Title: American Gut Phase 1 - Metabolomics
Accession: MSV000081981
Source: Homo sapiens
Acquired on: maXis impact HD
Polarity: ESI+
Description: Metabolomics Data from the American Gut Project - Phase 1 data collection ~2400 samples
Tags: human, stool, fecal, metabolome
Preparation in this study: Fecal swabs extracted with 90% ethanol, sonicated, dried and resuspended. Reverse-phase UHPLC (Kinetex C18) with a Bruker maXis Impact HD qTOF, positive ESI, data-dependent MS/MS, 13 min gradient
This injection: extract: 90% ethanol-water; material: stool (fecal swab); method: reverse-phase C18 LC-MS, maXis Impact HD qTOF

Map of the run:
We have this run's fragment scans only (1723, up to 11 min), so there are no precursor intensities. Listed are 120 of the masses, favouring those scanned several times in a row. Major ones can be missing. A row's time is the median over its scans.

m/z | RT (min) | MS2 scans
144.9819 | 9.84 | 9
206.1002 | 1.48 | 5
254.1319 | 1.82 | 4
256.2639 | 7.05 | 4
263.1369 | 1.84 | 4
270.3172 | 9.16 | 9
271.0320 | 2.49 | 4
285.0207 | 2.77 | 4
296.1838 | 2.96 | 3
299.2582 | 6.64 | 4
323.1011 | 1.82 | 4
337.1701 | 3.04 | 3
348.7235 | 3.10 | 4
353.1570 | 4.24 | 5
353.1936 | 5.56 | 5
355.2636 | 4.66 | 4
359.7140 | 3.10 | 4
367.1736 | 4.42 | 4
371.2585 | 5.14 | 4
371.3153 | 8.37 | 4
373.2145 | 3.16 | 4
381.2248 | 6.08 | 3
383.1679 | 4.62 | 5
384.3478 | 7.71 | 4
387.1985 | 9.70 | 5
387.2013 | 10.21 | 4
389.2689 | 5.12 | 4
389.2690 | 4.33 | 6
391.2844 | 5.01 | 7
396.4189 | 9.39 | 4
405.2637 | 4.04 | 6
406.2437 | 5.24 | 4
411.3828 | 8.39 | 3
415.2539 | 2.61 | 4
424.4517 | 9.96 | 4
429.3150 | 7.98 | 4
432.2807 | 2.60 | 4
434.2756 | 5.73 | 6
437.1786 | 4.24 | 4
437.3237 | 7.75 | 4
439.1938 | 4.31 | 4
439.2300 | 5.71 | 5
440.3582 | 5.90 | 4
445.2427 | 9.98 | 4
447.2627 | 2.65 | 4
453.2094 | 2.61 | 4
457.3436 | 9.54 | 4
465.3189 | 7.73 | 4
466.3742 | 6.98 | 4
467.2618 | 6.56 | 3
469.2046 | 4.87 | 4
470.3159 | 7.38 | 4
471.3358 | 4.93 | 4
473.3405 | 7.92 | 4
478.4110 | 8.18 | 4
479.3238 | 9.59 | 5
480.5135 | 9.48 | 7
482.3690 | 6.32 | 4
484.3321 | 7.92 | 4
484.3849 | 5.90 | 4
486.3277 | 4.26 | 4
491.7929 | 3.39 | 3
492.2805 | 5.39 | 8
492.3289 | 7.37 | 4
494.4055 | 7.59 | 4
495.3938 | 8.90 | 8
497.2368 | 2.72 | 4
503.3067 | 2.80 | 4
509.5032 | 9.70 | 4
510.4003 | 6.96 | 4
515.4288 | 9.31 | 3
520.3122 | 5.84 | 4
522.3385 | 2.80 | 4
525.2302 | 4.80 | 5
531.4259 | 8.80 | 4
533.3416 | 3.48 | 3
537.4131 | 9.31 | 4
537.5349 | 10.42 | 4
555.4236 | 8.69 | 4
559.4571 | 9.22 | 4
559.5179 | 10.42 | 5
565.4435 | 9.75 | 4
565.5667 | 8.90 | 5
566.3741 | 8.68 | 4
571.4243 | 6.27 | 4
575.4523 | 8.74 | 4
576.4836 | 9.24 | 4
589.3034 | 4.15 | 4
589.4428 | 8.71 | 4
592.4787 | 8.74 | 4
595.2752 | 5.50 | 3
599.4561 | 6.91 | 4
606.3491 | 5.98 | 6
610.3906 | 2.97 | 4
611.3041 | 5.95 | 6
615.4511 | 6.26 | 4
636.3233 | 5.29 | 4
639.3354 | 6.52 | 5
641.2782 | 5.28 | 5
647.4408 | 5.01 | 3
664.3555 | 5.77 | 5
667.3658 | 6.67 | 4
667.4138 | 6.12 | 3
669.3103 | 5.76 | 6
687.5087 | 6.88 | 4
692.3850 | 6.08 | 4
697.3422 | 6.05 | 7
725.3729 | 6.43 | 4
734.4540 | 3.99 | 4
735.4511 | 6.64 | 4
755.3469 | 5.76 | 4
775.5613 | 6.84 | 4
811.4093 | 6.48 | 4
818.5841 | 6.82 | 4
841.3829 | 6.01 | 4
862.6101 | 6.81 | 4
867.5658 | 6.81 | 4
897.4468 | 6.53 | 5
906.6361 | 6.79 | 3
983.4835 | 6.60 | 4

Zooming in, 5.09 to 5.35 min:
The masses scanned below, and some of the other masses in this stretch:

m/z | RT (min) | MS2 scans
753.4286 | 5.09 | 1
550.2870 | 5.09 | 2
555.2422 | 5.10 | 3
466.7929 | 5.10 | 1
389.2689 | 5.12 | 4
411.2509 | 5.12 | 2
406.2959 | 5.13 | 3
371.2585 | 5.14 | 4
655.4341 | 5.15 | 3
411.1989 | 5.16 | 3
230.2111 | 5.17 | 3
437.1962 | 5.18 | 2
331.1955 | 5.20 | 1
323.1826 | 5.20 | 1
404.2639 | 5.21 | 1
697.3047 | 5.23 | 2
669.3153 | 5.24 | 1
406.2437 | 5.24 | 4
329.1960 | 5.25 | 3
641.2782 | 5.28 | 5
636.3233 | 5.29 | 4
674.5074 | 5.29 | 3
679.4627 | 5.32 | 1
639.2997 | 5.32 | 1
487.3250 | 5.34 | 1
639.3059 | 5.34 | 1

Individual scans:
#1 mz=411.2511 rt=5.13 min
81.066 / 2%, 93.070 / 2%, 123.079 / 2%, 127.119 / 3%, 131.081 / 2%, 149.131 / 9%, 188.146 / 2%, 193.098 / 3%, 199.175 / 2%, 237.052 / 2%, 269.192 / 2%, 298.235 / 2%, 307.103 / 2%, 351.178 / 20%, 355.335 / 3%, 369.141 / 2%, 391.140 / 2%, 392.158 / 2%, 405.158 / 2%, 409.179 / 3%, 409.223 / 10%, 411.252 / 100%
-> Ion formula probably C24H36NaO4+. A better scan would help confirm this.

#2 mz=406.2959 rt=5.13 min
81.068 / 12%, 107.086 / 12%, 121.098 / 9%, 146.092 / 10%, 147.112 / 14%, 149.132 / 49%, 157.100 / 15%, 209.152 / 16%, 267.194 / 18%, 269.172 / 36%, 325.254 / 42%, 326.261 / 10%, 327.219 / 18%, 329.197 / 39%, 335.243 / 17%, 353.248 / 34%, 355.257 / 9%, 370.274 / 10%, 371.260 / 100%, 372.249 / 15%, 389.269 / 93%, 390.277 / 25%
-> Ion C24H40NO4+, likely [M+NH4]+ of C24H36O4; structure open. Likely class: Steroids and steroid derivatives.
Chance of each structure for C24H36O4 [M+NH4]+: 3,12-Diketocholanic acid, CC(CCC(=O)O)C1CCC2C3CCC4CC(=O)CCC4(C)C3CC(=O)C12C 40% | 3,7-Diketocholanic acid, CC(CCC(=O)O)C1CCC2C3C(=O)CC4CC(=O)CCC4(C)C3CCC12C 3% | other 57%
Peaks: 107.086 C8H11+ | 149.132 C11H17+ | 209.152 C13H21O2+ | 267.194 C16H27O3+ | 326.261 C23H34O+• | 327.219 C21H29NO2+• | 335.243 C20H33NO3+• | 353.248 C24H33O2+ | 370.274 C24H36NO2+ | 389.269 C24H37O4+ | 390.277 C24H38O4+•

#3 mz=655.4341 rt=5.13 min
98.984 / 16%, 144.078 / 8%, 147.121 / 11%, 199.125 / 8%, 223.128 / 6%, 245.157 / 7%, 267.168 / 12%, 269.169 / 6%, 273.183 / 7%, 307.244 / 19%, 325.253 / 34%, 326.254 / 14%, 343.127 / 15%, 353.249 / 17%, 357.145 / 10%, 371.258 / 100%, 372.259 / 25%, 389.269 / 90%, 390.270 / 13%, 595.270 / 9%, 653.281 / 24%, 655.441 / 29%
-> No annotation.

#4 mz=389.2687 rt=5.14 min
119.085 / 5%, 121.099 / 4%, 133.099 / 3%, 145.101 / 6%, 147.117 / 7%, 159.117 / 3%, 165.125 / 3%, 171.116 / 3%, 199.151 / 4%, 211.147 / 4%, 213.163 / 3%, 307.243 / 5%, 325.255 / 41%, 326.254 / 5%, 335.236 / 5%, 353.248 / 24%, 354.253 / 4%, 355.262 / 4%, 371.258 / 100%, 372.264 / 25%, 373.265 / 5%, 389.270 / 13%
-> Elutes with scan 2, and together they fit one molecule, C24H36O4, as [M+NH4]+ there and [M+H]+ here. That would make the ion C24H37O4+.
Peaks: 119.085 C9H11+ | 145.101 C11H13+ | 147.117 C11H15+ | 307.243 C23H31+ | 335.236 C24H31O+ | 353.248 C24H33O2+ | 371.258 C24H35O3+ | 389.270 precursor

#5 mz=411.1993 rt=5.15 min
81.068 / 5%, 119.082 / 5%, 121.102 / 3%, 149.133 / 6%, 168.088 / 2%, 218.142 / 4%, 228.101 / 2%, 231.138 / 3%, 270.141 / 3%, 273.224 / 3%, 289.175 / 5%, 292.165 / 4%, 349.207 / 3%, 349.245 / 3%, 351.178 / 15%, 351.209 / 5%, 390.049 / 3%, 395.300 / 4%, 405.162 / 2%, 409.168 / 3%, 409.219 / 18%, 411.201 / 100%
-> Ion formula probably C19H32NaO8+. A better scan would help confirm this.

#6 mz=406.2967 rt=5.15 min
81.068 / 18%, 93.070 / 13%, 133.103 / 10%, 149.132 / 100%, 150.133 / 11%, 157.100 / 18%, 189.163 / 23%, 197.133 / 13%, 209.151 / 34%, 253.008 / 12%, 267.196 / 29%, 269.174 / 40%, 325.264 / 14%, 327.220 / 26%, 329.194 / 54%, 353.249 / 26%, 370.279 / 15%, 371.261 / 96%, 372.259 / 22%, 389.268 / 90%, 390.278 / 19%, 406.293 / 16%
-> Ion formula probably C24H40NO4+. Likely class: Steroids and steroid derivatives.
Peaks: 93.070 C7H9+ | 149.132 C11H17+ | 157.100 C12H13+ | 189.163 C14H21+ | 197.133 C15H17+ | 267.196 C16H27O3+ | 269.174 C15H25O4+ | 327.220 C21H29NO2+• | 389.268 C24H37O4+ | 390.278 C24H38O4+• | 406.293 precursor

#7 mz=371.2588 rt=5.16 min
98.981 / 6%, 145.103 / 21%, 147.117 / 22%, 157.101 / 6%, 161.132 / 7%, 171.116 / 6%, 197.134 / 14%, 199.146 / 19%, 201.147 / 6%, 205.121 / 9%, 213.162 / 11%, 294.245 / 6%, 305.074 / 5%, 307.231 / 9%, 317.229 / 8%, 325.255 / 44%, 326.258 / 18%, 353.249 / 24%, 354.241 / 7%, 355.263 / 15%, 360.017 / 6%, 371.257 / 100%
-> Comes out with scan 2, and the two masses fit one molecule, C24H36O4, as [M+NH4]+ there and [M+H-H2O]+ here. That would make the ion C24H35O3+.

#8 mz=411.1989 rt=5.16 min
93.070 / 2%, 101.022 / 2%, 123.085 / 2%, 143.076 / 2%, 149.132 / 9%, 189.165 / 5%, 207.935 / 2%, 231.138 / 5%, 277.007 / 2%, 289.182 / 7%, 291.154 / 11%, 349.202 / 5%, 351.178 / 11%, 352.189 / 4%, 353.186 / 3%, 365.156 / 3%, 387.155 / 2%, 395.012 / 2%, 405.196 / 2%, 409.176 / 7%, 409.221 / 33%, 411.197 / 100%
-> Composition C19H32NaO8+; not identified further. A better scan would help confirm this.

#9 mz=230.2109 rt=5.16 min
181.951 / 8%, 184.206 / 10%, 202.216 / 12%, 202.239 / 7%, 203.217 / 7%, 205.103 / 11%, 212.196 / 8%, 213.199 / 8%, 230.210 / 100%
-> Ion formula probably C13H28NO2+.

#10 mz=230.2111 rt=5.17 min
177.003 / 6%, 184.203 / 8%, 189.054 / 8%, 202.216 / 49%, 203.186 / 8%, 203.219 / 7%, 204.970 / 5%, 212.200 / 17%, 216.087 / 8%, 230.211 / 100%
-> Ion C13H28NO2+, likely [M+H]+ of C13H27NO2; structure open. A better scan would help confirm this.
Peaks: 202.216 C12H28NO+ | 212.200 C13H26NO+ | 230.211 precursor

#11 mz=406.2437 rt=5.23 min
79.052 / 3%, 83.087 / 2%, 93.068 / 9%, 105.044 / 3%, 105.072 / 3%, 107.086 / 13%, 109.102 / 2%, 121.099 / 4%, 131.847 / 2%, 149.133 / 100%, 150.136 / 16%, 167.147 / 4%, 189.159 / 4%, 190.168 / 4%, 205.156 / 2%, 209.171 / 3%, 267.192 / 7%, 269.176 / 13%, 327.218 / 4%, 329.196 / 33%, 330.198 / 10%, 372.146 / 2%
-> Ion formula probably C19H36NO8+. A better scan would help confirm this.
Chance of each structure for C19H32O8 [M+NH4]+: icariside B5, CC1=CC(=O)CC(C)(C)C1(O)CCC(C)OC1OC(CO)C(O)C(O)C1O 6% | Rehmaionoside C, CC(=O)C=CC1(O)C(C)(C)CCCC1(C)OC1OC(CO)C(O)C(O)C1O 4% | other 90%
Peaks: 107.086 C8H11+ | 149.133 C11H17+ | 269.176 C18H23NO+• | 327.218 C18H31O5+ | 329.196 C17H29O6+

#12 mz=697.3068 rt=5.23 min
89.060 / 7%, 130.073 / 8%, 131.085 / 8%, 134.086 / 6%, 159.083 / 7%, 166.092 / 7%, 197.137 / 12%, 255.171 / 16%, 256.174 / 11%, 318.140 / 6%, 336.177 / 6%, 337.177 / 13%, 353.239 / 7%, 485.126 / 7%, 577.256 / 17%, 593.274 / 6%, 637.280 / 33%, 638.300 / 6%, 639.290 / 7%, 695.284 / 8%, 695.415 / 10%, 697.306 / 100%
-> Ion formula probably C32H50NaO15+. A better scan would help confirm this.

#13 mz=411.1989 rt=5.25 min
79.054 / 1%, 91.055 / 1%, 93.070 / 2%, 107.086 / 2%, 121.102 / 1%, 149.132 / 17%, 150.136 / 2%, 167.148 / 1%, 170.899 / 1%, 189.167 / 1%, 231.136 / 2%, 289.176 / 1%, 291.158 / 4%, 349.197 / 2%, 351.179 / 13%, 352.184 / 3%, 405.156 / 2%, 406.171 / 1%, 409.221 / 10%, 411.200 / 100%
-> Ion C19H32NaO8+, likely [M+Na]+ of C19H32O8; structure open. Likely class: Carboxylic acids and derivatives.
Peaks: 79.054 C6H7+ | 93.070 C7H9+ | 107.086 C8H11+ | 149.132 C11H17+ | 231.136 C13H20NaO2+ | 291.158 C17H23O4+ | 349.197 C18H30NaO5+ | 411.200 precursor

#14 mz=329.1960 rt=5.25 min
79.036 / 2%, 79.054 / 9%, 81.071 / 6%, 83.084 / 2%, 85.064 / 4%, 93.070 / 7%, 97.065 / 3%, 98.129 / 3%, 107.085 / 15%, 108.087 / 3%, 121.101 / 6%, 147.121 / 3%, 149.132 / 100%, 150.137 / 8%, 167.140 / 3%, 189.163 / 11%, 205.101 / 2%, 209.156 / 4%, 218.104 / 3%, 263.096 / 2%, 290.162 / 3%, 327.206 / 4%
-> Ion C17H29O6+, likely [M+H]+ of C17H28O6; structure open. Likely class: Carboxylic acids and derivatives.
Peaks: 79.054 C6H7+ | 81.071 C6H9+ | 93.070 C7H9+ | 107.085 C8H11+ | 121.101 C9H13+ | 149.132 C11H17+ | 189.163 C14H21+

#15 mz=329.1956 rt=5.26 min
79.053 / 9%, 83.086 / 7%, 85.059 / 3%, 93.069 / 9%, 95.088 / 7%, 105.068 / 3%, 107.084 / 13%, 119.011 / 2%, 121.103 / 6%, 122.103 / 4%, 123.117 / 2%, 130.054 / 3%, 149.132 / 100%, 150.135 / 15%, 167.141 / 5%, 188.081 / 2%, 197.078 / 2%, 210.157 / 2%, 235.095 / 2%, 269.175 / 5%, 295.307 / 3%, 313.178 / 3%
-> Composition C17H29O6+; not identified further. A better scan would help confirm this.
Peaks: 79.053 C6H7+ | 83.086 C6H11+ | 93.069 C7H9+ | 149.132 C11H17+ | 269.175 C15H25O4+

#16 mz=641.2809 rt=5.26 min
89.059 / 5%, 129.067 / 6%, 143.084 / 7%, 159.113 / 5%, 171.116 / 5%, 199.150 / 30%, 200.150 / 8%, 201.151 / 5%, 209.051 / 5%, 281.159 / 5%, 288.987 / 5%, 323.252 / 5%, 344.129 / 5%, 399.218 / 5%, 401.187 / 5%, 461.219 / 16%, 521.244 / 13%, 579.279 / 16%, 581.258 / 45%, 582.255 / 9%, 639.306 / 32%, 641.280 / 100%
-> Ion formula probably C29H46NaO14+. A better scan would help confirm this.

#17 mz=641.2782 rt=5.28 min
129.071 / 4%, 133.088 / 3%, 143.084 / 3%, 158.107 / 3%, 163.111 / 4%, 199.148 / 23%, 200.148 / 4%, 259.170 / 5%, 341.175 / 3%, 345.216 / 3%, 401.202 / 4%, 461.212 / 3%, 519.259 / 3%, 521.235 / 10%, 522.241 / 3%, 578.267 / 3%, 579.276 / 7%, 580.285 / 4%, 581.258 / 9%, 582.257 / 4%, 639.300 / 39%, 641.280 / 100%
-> Ion formula probably C29H46NaO14+. A better scan would help confirm this.
Peaks: 129.071 C10H9+ | 143.084 C11H11+ | 163.111 C11H15O+ | 199.148 C15H19+ | 259.170 C17H23O2+ | 341.175 C21H25O4+ | 401.202 C16H33O11+ | 461.212 C23H34NaO8+ | 519.259 C28H39O9+ | 579.276 C28H44NaO11+ | 580.285 C28H45NaO11+• | 641.280 precursor

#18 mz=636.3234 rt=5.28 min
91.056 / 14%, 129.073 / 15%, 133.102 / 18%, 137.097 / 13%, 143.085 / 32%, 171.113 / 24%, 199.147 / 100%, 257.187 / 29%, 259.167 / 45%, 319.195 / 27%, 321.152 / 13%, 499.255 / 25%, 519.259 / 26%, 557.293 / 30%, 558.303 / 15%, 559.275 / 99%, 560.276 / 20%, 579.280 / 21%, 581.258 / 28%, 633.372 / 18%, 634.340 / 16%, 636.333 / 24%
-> Ion formula probably C29H50NO14+. Another ion of the same compound would help confirm this.
Peaks: 137.097 C9H13O+ | 143.085 C11H11+ | 199.147 C15H19+ | 321.152 C14H25O8+ | 499.255 C25H39O10+ | 519.259 C28H39O9+ | 557.293 C28H45O11+ | 558.303 C28H46O11+• | 559.275 C27H43O12+

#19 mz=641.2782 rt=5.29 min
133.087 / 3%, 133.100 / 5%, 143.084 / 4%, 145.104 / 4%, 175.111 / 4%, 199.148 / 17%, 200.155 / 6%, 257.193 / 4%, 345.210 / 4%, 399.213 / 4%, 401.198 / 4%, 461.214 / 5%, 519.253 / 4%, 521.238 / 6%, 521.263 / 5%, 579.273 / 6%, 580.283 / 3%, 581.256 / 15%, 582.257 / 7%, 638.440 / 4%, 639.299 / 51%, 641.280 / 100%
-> Ion formula probably C29H46NaO14+. A better scan would help confirm this.

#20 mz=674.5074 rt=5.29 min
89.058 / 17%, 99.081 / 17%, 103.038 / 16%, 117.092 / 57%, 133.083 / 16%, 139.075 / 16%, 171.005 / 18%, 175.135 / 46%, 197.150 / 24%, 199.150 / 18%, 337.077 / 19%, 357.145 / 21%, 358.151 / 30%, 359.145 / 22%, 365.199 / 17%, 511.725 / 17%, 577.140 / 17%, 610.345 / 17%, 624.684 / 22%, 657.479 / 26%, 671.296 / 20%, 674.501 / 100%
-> Ion formula probably C33H72NO12+. A better scan would help confirm this.

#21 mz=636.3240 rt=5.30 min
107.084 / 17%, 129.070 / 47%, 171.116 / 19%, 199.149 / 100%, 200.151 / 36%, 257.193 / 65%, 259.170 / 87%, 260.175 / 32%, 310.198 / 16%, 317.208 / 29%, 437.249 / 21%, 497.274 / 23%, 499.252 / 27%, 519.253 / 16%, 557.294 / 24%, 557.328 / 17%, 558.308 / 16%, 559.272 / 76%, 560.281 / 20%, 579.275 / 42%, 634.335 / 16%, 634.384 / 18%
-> Ion formula probably C29H50NO14+. Another ion of the same compound would help confirm this.
Peaks: 107.084 C8H11+ | 129.070 C10H9+ | 171.116 C13H15+ | 259.170 C17H23O2+ | 317.208 C20H29O3+ | 497.274 C26H41O9+ | 499.252 C25H39O10+ | 557.294 C28H45O11+ | 559.272 C27H43O12+ | 560.281 C27H44O12+•

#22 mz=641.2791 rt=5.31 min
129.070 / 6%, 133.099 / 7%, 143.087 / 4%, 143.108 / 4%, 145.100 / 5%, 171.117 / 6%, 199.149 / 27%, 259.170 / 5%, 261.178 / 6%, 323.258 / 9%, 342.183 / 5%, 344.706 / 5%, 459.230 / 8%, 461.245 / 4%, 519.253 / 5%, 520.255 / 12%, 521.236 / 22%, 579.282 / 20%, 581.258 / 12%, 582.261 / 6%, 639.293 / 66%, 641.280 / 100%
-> Ion formula probably C29H46NaO14+. A better scan would help confirm this.

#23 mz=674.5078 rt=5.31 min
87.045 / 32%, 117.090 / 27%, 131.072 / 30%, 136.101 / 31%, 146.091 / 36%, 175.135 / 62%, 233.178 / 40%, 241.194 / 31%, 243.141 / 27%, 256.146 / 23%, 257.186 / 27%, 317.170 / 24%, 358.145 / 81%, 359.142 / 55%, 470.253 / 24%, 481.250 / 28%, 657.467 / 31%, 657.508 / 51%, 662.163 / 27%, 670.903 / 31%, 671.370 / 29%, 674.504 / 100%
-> Ion formula probably C33H72NO12+. A better scan would help confirm this.

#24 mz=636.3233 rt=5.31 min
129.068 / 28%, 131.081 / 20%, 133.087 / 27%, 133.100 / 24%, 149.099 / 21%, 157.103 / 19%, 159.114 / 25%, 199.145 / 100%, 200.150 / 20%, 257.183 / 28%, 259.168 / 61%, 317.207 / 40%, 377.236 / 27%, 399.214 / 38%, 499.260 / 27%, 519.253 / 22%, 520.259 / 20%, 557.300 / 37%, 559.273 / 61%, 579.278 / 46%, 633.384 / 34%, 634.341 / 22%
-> Ion formula probably C29H50NO14+. Another ion of the same compound would help confirm this. Much of the strong signal is not assigned to this ion.

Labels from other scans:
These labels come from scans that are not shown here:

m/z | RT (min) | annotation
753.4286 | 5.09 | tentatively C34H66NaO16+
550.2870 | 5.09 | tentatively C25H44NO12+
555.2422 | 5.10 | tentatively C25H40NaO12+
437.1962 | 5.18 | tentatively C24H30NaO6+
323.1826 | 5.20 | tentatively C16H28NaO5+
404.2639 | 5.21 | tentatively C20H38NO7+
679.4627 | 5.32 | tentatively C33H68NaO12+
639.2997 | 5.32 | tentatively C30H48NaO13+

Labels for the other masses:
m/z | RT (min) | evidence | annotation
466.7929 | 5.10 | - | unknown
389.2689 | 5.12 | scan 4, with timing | probably [M+H]+ of the molecule that gives 406.2959 (C24H36O4)
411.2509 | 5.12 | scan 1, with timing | probably [M+Na]+ of the molecule that gives 406.2959 (C24H36O4)
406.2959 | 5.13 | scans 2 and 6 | probably C24H36O4 [M+NH4]+
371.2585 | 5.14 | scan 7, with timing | probably [M+H-H2O]+ of the molecule that gives 406.2959 (C24H36O4)
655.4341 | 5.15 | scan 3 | unknown
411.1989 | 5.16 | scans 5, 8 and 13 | probably C19H32O8 [M+Na]+
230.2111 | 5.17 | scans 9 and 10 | probably C13H27NO2 [M+H]+
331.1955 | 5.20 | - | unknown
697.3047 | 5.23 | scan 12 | tentatively C32H50NaO15+
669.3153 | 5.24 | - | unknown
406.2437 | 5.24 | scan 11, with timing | probably [M+NH4]+ of the molecule that gives 411.1989 (C19H32O8)
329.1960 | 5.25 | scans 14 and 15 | probably C17H28O6 [M+H]+
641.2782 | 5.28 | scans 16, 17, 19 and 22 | tentatively C29H46NaO14+
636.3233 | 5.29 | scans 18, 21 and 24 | tentatively C29H50NO14+
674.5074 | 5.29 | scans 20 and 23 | tentatively C33H72NO12+
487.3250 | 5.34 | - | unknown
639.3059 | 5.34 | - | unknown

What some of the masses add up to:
- At 5.13 min, 4 masses probably come from one molecule, C24H36O4: 406.2959 [M+NH4]+, 389.2689 [M+H]+, 411.2509 [M+Na]+ and 371.2585 [M+H-H2O]+.
- At 5.16 min, 2 masses probably come from one molecule, C19H32O8: 411.1989 [M+Na]+ and 406.2437 [M+NH4]+.